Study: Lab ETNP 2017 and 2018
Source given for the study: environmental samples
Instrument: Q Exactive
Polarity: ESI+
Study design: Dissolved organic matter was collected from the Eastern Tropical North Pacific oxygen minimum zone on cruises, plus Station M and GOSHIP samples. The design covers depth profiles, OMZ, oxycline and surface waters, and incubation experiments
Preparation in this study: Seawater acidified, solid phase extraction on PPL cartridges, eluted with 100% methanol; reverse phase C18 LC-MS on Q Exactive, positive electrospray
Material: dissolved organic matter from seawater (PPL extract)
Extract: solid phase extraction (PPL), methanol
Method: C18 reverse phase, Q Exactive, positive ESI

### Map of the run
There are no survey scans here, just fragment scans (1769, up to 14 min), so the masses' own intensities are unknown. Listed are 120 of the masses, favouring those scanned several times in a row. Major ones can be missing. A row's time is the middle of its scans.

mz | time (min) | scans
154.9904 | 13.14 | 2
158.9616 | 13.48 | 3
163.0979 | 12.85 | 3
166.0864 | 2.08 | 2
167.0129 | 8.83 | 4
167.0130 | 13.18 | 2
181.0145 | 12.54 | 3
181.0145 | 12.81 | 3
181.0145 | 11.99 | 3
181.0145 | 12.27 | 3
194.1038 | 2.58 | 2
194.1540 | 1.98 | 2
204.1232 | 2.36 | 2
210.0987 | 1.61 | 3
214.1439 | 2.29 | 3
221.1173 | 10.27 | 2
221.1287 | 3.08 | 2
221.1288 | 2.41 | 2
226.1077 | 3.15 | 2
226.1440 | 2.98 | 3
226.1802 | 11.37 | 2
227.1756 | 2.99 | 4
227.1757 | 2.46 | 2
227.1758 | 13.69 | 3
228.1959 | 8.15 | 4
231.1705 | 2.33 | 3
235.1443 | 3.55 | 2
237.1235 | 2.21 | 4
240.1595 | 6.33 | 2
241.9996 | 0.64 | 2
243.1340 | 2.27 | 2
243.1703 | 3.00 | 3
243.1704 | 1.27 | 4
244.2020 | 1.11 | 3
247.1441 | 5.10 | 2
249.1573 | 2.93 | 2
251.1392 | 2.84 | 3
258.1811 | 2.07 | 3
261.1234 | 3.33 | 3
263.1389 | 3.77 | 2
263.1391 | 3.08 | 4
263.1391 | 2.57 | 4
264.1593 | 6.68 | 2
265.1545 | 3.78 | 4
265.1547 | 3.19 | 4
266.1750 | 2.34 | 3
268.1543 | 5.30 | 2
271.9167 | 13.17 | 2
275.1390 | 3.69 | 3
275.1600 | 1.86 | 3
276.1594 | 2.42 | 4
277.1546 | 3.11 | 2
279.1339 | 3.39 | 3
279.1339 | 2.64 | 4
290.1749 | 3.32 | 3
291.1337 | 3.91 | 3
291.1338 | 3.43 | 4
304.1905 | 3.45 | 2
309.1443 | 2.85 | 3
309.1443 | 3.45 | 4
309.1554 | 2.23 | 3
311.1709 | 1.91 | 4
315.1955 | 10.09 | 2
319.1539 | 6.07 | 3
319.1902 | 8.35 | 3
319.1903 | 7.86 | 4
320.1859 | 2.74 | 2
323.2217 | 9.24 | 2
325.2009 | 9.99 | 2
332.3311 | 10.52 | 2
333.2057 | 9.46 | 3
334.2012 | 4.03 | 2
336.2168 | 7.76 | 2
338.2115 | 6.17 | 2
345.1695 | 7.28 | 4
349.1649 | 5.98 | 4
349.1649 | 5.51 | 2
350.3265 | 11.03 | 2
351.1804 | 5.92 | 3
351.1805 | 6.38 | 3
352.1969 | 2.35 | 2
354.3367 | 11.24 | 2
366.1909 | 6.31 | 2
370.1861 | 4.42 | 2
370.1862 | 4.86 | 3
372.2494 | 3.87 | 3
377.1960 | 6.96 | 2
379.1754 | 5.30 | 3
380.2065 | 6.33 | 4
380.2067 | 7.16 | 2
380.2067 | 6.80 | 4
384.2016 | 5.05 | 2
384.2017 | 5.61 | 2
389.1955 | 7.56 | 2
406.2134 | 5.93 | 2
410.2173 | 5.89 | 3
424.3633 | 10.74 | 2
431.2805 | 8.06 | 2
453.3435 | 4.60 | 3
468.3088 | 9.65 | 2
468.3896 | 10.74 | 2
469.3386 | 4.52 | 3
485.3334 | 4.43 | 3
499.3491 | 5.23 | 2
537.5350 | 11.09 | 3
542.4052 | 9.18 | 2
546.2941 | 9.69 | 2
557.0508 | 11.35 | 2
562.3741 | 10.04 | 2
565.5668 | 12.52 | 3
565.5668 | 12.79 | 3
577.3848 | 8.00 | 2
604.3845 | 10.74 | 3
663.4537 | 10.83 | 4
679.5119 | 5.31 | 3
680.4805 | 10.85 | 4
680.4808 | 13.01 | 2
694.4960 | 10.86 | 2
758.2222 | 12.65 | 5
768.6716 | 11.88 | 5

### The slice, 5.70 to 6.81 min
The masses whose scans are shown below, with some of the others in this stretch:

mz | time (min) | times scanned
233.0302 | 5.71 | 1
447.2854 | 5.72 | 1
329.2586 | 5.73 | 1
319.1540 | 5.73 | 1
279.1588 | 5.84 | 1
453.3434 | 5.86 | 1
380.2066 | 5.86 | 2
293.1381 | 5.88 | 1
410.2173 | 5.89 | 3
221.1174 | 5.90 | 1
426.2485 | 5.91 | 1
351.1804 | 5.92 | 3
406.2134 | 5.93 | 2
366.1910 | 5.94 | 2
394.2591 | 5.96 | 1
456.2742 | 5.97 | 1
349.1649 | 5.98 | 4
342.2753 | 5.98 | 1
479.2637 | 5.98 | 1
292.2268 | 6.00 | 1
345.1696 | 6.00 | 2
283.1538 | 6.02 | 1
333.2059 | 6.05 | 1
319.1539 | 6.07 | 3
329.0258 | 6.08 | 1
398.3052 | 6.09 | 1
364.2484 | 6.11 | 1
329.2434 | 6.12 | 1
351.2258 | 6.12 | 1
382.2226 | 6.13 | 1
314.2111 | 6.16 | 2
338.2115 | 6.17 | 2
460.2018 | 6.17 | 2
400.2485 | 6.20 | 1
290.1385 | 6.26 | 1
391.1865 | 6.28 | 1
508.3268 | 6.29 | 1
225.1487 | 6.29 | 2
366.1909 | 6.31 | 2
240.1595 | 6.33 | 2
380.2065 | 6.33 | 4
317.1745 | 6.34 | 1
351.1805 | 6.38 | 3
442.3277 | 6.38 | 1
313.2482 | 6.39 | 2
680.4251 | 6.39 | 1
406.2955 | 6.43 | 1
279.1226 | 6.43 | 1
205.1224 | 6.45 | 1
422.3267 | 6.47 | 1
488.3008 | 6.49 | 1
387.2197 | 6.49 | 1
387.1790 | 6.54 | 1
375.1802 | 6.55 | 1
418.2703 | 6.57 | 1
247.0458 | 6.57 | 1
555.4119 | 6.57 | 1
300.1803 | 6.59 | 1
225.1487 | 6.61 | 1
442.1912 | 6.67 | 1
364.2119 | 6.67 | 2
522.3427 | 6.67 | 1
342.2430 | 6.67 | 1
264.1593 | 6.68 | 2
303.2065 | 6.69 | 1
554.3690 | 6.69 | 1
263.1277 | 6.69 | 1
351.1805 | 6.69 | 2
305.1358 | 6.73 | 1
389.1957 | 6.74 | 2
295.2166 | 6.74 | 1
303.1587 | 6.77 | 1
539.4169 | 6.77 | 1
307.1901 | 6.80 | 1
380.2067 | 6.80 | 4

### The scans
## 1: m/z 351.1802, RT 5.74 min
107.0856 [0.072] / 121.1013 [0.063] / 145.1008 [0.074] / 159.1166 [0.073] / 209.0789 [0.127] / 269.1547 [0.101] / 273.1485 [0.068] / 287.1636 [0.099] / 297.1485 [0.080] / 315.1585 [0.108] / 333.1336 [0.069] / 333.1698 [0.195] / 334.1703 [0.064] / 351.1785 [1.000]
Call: C19H27O6+; most likely C19H26O6 as [M+H]+. No structure assigned. A better scan would help confirm this. (p = 0.84).
Assigned peaks:
- 351.1785: C19H27O6+ precursor
- 333.1698: C19H25O5+
- 315.1585: C19H23O4+
- 297.1485: C19H21O3+
- 287.1636: C18H23O3+
- 273.1485: C17H21O3+
- 159.1166: C12H15+
- 145.1008: C11H13+
- 121.1013: C9H13+
- 107.0856: C8H11+

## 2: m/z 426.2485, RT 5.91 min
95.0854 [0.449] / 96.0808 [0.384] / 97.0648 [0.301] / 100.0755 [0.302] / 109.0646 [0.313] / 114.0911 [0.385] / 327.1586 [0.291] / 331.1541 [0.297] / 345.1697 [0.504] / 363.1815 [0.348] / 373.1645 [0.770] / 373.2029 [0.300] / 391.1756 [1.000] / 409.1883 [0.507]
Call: Best ion formula, uncertain: C22H36NO7+. (p = 0.67).
Assigned peaks:
- 363.1815: C20H27O6+
- 345.1697: C20H25O5+
- 331.1541: C19H23O5+
- 327.1586: C20H23O4+
- 109.0646: C7H9O+
- 97.0648: C6H9O+
- 95.0854: C7H11+

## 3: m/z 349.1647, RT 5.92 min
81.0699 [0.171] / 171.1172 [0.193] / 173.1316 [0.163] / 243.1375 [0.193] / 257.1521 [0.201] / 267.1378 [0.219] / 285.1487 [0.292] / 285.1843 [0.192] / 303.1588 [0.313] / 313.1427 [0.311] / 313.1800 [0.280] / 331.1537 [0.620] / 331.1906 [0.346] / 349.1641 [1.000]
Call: C19H25O6+; most likely C19H24O6 as [M+H]+. No structure assigned. (p = 0.86).
Assigned peaks:
- 349.1641: C19H25O6+ precursor
- 331.1537: C19H23O5+
- 313.1427: C19H21O4+
- 303.1588: C18H23O4+
- 285.1487: C18H21O3+
- 267.1378: C18H19O2+
- 243.1375: C16H19O2+
- 173.1316: C13H17+
- 171.1172: C13H15+
- 81.0699: C6H9+

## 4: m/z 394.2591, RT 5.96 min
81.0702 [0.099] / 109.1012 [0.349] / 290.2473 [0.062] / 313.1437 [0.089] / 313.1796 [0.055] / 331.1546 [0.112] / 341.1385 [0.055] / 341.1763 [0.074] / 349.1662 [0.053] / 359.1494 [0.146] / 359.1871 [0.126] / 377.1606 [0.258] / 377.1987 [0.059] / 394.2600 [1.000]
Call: Best ion formula, uncertain: C22H36NO5+.

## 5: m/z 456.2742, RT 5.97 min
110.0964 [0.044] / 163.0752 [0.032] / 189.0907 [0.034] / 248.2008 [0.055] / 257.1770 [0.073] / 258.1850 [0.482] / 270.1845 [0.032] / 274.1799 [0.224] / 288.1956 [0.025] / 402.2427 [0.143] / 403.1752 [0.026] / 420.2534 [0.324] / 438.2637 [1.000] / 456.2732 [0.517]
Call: Ion formula C27H38NO5+; adduct and structure open. (p = 0.99).
Assigned peaks:
- 456.2732: C27H38NO5+ precursor
- 438.2637: C27H36NO4+
- 420.2534: C27H34NO3+
- 402.2427: C27H32NO2+
- 274.1799: C17H24NO2+
- 258.1850: C17H24NO+
- 248.2008: C16H26NO+
- 110.0964: C7H12N+

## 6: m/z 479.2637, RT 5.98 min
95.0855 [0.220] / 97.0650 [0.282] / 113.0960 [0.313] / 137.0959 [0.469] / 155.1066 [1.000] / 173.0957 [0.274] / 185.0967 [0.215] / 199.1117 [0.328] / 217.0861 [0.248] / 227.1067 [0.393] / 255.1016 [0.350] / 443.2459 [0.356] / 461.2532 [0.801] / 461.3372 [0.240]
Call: Level 4: C26H39O8+.
Assigned peaks:
- 461.2532: C26H37O7+
- 255.1016: C16H15O3+
- 227.1067: C15H15O2+
- 217.0861: C13H13O3+
- 199.1117: C14H15O+
- 185.0967: C13H13O+
- 173.0957: C12H13O+
- 155.1066: C9H15O2+
- 137.0959: C9H13O+
- 113.0960: C7H13O+
- 97.0650: C6H9O+
- 95.0855: C7H11+

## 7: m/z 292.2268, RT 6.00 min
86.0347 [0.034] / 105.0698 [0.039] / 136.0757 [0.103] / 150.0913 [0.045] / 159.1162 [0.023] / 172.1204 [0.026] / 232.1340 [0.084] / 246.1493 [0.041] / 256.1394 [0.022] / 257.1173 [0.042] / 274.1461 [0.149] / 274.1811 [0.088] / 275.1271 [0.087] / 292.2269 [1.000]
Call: Best ion formula, uncertain: C18H30NO2+.

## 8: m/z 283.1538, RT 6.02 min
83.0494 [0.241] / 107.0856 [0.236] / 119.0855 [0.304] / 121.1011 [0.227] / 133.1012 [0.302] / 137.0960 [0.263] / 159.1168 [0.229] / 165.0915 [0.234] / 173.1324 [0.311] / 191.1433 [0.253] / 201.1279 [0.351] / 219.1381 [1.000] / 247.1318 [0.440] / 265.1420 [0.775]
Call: C15H23O5+; most likely C15H22O5 as [M+H]+. No structure assigned. (p = 0.90).
Assigned peaks:
- 219.1381: C14H19O2+
- 201.1279: C14H17O+
- 191.1433: C13H19O+
- 173.1324: C13H17+
- 165.0915: C10H13O2+
- 159.1168: C12H15+
- 137.0960: C9H13O+
- 133.1012: C10H13+
- 121.1011: C9H13+
- 119.0855: C9H11+
- 107.0856: C8H11+
- 83.0494: C5H7O+

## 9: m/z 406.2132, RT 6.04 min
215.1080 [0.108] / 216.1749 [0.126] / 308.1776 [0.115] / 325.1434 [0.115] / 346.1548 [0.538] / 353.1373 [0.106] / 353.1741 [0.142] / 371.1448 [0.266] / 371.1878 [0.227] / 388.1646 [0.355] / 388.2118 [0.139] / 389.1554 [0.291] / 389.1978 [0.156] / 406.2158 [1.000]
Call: Unknown.

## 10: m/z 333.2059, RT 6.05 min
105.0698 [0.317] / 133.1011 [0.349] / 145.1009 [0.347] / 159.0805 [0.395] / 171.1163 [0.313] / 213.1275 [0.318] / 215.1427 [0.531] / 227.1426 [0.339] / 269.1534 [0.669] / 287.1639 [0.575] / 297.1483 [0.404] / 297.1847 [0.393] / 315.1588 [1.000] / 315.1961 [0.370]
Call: C20H29O4+; most likely C20H28O4 as [M+H]+. No structure assigned. (p = 0.85).
Assigned peaks:
- 315.1961: C20H27O3+
- 297.1847: C20H25O2+
- 287.1639: C18H23O3+
- 269.1534: C18H21O2+
- 227.1426: C16H19O+
- 215.1427: C15H19O+
- 213.1275: C15H17O+
- 171.1163: C13H15+
- 159.0805: C11H11O+
- 145.1009: C11H13+
- 133.1011: C10H13+
- 105.0698: C8H9+

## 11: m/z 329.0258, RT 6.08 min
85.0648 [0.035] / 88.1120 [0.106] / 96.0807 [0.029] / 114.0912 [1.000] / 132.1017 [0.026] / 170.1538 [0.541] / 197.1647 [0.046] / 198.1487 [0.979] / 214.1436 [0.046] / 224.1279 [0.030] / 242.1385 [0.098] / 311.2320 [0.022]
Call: By mass alone: 114.0912 C6H12NO+, 88.1120 C5H14N+.

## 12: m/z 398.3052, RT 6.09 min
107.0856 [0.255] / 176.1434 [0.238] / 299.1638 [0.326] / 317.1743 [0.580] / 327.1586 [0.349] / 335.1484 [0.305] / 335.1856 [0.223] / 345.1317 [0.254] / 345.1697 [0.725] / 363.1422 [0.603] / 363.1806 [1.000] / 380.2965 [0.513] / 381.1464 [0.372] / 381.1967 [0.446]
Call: By mass alone: 107.0856 C8H11+.

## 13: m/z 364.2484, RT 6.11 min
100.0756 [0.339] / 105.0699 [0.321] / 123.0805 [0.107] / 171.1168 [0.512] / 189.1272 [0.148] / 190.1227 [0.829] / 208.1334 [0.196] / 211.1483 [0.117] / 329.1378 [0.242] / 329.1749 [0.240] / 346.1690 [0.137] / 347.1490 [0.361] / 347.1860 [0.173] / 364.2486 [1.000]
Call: Best ion formula, uncertain: C21H34NO4+. (p = 0.77).
Assigned peaks:
- 364.2486: C21H34NO4+ precursor
- 208.1334: C12H18NO2+
- 190.1227: C12H16NO+
- 189.1272: C13H17O+
- 171.1168: C13H15+
- 123.0805: C8H11O+
- 105.0699: C8H9+
- 100.0756: C5H10NO+

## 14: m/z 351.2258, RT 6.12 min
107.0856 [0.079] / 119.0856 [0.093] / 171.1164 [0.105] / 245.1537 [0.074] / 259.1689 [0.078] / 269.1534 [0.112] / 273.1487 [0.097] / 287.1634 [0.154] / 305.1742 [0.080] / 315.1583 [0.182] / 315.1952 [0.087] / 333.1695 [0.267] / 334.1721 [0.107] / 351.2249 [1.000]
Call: C17H32N2NaO4+; most likely C17H32N2O4 as [M+Na]+. No structure assigned. (p = 0.93). Likely class: Fatty Acyls. Another ion of the same compound would help confirm this.
Assigned peaks:
- 351.2249: C17H32N2NaO4+ precursor
- 259.1689: C17H23O2+
- 245.1537: C16H21O2+
- 171.1164: C13H15+
- 119.0856: C9H11+
- 107.0856: C8H11+

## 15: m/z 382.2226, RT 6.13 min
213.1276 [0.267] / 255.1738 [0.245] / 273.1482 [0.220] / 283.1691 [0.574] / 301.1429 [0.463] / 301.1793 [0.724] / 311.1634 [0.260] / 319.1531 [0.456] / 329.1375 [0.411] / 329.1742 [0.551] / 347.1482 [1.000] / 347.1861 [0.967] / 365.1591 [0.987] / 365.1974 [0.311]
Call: C20H32NO6+; most likely C20H28O6 as [M+NH4]+. No structure assigned. (p = 0.89).
Assigned peaks:
- 347.1861: C20H27O5+
- 329.1742: C20H25O4+
- 319.1531: C18H23O5+
- 311.1634: C20H23O3+
- 301.1793: C19H25O3+
- 301.1429: C18H21O4+
- 283.1691: C19H23O2+
- 273.1482: C17H21O3+
- 255.1738: C18H23O+

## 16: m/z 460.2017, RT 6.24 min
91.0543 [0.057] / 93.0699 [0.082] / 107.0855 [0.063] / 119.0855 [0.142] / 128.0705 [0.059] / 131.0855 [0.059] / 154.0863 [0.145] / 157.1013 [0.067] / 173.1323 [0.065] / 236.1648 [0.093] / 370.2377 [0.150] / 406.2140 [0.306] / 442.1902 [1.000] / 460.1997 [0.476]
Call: Best ion formula, uncertain: C23H36Cl2NO4+. (p = 0.59).
Assigned peaks:
- 460.1997: C23H36Cl2NO4+ precursor
- 442.1902: C23H34Cl2NO3+
- 406.2140: C23H33ClNO3+
- 236.1648: C14H22NO2+
- 173.1323: C13H17+
- 157.1013: C12H13+
- 154.0863: C8H12NO2+
- 131.0855: C10H11+
- 128.0705: C6H10NO2+
- 119.0855: C9H11+
- 107.0855: C8H11+
- 93.0699: C7H9+
- 91.0543: C7H7+

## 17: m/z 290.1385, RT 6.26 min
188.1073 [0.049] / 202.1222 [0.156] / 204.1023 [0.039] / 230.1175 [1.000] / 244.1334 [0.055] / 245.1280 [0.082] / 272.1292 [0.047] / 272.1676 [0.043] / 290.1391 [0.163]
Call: Ion formula C16H20NO4+; adduct and structure open. (p = 1.00).
Assigned peaks:
- 290.1391: C16H20NO4+ precursor
- 244.1334: C15H18NO2+
- 230.1175: C14H16NO2+
- 202.1222: C13H16NO+
- 188.1073: C12H14NO+

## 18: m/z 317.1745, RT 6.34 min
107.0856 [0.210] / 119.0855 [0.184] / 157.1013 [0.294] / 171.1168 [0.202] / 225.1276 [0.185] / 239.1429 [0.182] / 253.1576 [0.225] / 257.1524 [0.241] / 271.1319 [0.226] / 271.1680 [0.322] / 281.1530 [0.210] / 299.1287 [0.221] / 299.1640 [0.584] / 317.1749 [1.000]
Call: C19H25O4+; most likely C19H24O4 as [M+H]+. No structure assigned. (p = 0.73).
Assigned peaks:
- 317.1749: C19H25O4+ precursor
- 299.1640: C19H23O3+
- 281.1530: C19H21O2+
- 271.1319: C17H19O3+
- 239.1429: C17H19O+
- 225.1276: C16H17O+
- 171.1168: C13H15+
- 157.1013: C12H13+
- 119.0855: C9H11+
- 107.0856: C8H11+

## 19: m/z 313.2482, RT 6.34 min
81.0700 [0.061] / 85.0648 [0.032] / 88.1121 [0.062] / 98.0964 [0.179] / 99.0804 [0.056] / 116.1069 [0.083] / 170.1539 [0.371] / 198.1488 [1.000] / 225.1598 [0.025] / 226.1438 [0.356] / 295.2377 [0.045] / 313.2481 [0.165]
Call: C17H33N2O3+; most likely C17H32N2O3 as [M+H]+. No structure assigned. (p = 0.86).
Chance of each structure for C17H32N2O3 [M+H]+:
- CCCCCNC(=O)CCCCC(=O)NCCCCCC=O (in silico), p=0.11
- other, p=0.89
Assigned peaks:
- 313.2481: C17H33N2O3+ precursor
- 295.2377: C17H31N2O2+
- 226.1438: C12H20NO3+
- 198.1488: C11H20NO2+
- 170.1539: C10H20NO+
- 116.1069: C6H14NO+
- 99.0804: C6H11O+
- 98.0964: C6H12N+
- 88.1121: C5H14N+
- 81.0700: C6H9+

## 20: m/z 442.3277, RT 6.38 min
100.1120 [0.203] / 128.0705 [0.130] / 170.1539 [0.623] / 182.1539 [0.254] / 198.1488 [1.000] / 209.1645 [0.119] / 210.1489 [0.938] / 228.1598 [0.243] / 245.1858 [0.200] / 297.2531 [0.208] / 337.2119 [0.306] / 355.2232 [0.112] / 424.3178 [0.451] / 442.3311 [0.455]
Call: C23H44N3O5+; most likely C23H43N3O5 as [M+H]+. No structure assigned. (p = 0.97).
Assigned peaks:
- 442.3311: C23H44N3O5+ precursor
- 424.3178: C23H42N3O4+
- 355.2232: C18H31N2O5+
- 297.2531: C17H33N2O2+
- 245.1858: C12H25N2O3+
- 228.1598: C12H22NO3+
- 210.1489: C12H20NO2+
- 209.1645: C12H21N2O+
- 198.1488: C11H20NO2+
- 182.1539: C11H20NO+
- 170.1539: C10H20NO+
- 128.0705: C6H10NO2+
- 100.1120: C6H14N+

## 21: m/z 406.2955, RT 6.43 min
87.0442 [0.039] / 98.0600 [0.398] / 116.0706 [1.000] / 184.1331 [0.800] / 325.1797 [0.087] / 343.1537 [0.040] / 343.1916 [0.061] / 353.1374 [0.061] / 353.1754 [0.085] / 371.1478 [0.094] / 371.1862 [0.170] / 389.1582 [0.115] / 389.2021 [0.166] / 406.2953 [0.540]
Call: Ion formula C24H40NO4+; adduct and structure open. (p = 0.96).
Assigned peaks:
- 406.2953: C24H40NO4+ precursor
- 184.1331: C10H18NO2+
- 116.0706: C5H10NO2+
- 98.0600: C5H8NO+

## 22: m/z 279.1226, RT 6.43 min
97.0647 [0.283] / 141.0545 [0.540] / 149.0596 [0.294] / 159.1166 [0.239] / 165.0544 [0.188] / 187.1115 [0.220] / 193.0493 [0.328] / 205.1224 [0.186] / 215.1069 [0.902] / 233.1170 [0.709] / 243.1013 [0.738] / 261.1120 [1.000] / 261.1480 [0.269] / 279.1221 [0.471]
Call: Ion formula C15H19O5+; adduct and structure open. (p = 1.00).
Assigned peaks:
- 279.1221: C15H19O5+ precursor
- 261.1120: C15H17O4+
- 243.1013: C15H15O3+
- 233.1170: C14H17O3+
- 215.1069: C14H15O2+
- 205.1224: C13H17O2+
- 193.0493: C10H9O4+
- 187.1115: C13H15O+
- 165.0544: C9H9O3+
- 159.1166: C12H15+
- 149.0596: C9H9O2+
- 141.0545: C7H9O3+
- 97.0647: C6H9O+

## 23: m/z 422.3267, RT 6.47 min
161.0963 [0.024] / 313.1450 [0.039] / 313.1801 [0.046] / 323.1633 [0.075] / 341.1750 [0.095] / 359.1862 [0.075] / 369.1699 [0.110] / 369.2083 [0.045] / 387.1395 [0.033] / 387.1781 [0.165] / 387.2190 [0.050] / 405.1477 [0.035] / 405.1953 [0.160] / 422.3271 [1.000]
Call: Unassigned.

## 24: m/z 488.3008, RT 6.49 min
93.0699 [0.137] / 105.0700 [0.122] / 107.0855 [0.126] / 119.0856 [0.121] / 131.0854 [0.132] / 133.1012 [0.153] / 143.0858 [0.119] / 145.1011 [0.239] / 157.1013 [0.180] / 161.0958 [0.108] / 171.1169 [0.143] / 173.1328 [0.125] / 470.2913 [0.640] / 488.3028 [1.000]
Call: Ion formula C28H42NO6+; adduct and structure open. (p = 1.00).
Assigned peaks:
- 488.3028: C28H42NO6+ precursor
- 470.2913: C28H40NO5+
- 173.1328: C13H17+
- 171.1169: C13H15+
- 161.0958: C11H13O+
- 157.1013: C12H13+
- 145.1011: C11H13+
- 143.0858: C11H11+
- 133.1012: C10H13+
- 131.0854: C10H11+
- 119.0856: C9H11+
- 107.0855: C8H11+
- 105.0700: C8H9+
- 93.0699: C7H9+

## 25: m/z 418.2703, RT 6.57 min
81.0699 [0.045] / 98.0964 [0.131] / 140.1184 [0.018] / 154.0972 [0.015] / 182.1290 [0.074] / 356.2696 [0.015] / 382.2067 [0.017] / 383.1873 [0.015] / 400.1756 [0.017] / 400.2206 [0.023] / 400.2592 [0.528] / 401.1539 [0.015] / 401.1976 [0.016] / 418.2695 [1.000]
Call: C23H36N3O4+; most likely C23H35N3O4 as [M+H]+. No structure assigned. (p = 0.89).
Assigned peaks:
- 418.2695: C23H36N3O4+ precursor
- 400.2592: C23H34N3O3+
- 182.1290: C9H16N3O+
- 98.0964: C6H12N+
- 81.0699: C6H9+

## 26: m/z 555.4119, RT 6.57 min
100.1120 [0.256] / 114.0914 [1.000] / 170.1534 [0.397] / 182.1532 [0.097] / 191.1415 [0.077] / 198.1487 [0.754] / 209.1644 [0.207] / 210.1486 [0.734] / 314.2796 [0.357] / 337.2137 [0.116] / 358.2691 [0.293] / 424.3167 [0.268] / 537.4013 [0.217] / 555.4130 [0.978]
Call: C29H55N4O6+; most likely C29H54N4O6 as [M+H]+. No structure assigned. (p = 0.97). Likely class: Fatty Acyls.
Assigned peaks:
- 555.4130: C29H55N4O6+ precursor
- 537.4013: C29H53N4O5+
- 424.3167: C23H42N3O4+
- 358.2691: C18H36N3O4+
- 314.2796: C17H36N3O2+
- 210.1486: C12H20NO2+
- 209.1644: C12H21N2O+
- 198.1487: C11H20NO2+
- 182.1532: C11H20NO+
- 170.1534: C10H20NO+
- 114.0914: C6H12NO+
- 100.1120: C6H14N+

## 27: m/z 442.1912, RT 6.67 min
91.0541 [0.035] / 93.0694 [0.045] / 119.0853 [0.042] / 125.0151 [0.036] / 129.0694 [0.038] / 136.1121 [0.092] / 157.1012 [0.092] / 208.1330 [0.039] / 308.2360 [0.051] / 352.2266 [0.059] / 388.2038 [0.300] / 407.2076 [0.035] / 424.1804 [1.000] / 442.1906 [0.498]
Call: Neutral losses: H2O to 424.1804. By mass alone: 157.1012 C12H13+, 136.1121 C9H14N+. Candidate ion formulas, none certain: C23H34Cl2NO3+ 0.09.

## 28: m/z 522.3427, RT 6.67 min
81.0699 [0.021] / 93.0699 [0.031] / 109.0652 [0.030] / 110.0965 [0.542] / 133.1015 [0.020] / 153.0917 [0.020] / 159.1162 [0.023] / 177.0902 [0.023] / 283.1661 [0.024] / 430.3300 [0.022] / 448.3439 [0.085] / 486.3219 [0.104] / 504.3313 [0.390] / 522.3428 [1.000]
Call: C29H48NO7+; most likely C29H47NO7 as [M+H]+. No structure assigned. (p = 0.88).
Assigned peaks:
- 522.3428: C29H48NO7+ precursor
- 504.3313: C29H46NO6+
- 486.3219: C29H44NO5+
- 430.3300: C27H44NO3+
- 177.0902: C11H13O2+
- 159.1162: C12H15+
- 110.0965: C7H12N+
- 109.0652: C7H9O+
- 93.0699: C7H9+

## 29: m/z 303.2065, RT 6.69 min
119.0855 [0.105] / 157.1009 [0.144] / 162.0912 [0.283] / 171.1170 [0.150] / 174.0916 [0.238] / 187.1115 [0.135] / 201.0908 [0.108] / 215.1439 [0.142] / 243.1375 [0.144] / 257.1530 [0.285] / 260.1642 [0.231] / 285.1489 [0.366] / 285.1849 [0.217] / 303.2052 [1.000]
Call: By mass alone: 171.1170 C13H15+, 157.1009 C12H13+, 119.0855 C9H11+.

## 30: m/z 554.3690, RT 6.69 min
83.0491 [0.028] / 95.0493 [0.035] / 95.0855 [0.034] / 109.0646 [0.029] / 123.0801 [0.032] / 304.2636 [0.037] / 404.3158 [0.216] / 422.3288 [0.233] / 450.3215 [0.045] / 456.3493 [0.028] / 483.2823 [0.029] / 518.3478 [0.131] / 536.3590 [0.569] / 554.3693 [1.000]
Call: Ion formula C30H52NO8+; adduct and structure open. (p = 0.95).
Assigned peaks:
- 554.3693: C30H52NO8+ precursor
- 536.3590: C30H50NO7+
- 518.3478: C30H48NO6+
- 450.3215: C26H44NO5+
- 404.3158: C25H42NO3+
- 304.2636: C20H34NO+
- 123.0801: C8H11O+
- 109.0646: C7H9O+
- 95.0855: C7H11+
- 95.0493: C6H7O+
- 83.0491: C5H7O+

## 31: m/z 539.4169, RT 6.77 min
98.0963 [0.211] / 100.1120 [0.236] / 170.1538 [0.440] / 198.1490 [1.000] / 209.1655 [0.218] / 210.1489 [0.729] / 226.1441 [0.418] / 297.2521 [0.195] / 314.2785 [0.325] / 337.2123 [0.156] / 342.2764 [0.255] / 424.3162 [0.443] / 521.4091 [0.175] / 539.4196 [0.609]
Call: C29H55N4O5+; most likely C29H54N4O5 as [M+H]+. No structure assigned. (p = 0.98). Likely class: Fatty Acyls.
Assigned peaks:
- 539.4196: C29H55N4O5+ precursor
- 424.3162: C23H42N3O4+
- 337.2123: C18H29N2O4+
- 226.1441: C12H20NO3+
- 210.1489: C12H20NO2+
- 209.1655: C12H21N2O+
- 198.1490: C11H20NO2+
- 170.1538: C10H20NO+
- 100.1120: C6H14N+
- 98.0963: C6H12N+

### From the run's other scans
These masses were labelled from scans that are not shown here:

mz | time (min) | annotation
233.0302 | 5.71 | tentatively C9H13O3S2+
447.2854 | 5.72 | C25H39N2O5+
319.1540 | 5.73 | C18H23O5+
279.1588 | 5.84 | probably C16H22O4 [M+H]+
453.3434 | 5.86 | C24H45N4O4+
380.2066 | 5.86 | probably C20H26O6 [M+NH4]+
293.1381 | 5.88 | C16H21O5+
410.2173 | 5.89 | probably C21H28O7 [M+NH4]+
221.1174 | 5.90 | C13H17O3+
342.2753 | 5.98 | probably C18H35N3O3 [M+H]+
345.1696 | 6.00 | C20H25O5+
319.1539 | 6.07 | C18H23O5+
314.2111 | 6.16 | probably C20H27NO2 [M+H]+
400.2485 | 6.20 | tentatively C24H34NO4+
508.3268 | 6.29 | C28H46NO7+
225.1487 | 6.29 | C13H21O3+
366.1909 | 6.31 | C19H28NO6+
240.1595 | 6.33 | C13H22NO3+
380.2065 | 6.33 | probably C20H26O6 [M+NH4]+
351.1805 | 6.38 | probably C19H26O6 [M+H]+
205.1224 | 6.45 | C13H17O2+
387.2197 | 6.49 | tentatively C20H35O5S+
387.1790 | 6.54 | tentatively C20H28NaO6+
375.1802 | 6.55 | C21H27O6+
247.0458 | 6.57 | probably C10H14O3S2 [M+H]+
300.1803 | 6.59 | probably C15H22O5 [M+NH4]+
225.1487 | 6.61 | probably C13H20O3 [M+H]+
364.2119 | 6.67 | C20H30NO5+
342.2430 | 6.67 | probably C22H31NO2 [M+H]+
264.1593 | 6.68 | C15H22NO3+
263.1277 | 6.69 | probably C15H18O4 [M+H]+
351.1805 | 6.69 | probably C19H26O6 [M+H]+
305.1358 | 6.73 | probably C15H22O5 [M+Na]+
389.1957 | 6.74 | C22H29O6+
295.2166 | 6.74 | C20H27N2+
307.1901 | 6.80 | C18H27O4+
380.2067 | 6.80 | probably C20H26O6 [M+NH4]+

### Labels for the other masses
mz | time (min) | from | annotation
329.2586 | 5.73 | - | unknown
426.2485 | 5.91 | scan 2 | tentatively C22H36NO7+
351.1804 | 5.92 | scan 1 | probably C19H26O6 [M+H]+
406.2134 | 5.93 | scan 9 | unknown
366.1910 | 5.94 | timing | probably [M+NH4]+ of the molecule that gives 349.1649 (C19H24O6)
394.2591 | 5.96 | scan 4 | tentatively C22H36NO5+
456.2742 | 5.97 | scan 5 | C27H38NO5+
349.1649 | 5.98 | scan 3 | probably C19H24O6 [M+H]+
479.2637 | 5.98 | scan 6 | C26H39O8+
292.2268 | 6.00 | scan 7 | tentatively C18H30NO2+
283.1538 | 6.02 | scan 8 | probably C15H22O5 [M+H]+
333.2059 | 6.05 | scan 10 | probably C20H28O4 [M+H]+
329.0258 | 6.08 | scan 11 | unknown
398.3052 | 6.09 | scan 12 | unknown
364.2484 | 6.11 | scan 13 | tentatively C21H34NO4+
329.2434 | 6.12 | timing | probably [M+H]+ of the molecule that gives 351.2258 (C17H32N2O4)
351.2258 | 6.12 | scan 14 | probably C17H32N2O4 [M+Na]+
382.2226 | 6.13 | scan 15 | probably C20H28O6 [M+NH4]+
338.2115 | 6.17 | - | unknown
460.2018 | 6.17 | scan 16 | tentatively C23H36Cl2NO4+
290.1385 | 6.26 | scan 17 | C16H20NO4+
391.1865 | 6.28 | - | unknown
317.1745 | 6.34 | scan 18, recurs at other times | probably C19H24O4 [M+H]+ (perhaps background, or a peak's tail)
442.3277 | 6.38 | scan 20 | probably C23H43N3O5 [M+H]+
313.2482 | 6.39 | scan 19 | probably C17H32N2O3 [M+H]+
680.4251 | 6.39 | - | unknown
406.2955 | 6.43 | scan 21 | C24H40NO4+
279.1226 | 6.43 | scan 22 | C15H19O5+
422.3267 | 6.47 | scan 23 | unknown
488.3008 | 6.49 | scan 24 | C28H42NO6+
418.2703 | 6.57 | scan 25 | probably C23H35N3O4 [M+H]+
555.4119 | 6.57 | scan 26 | probably C29H54N4O6 [M+H]+
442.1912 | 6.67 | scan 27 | unknown
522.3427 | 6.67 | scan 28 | probably C29H47NO7 [M+H]+
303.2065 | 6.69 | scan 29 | unknown
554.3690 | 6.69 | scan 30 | C30H52NO8+
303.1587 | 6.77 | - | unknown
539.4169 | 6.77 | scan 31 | probably C29H54N4O5 [M+H]+

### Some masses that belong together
- At 5.98 min, 2 masses probably come from one molecule, C19H24O6: 349.1649 [M+H]+ and 366.1910 [M+NH4]+.
- At 6.12 min, 2 masses probably come from one molecule, C17H32N2O4: 351.2258 [M+Na]+ and 329.2434 [M+H]+.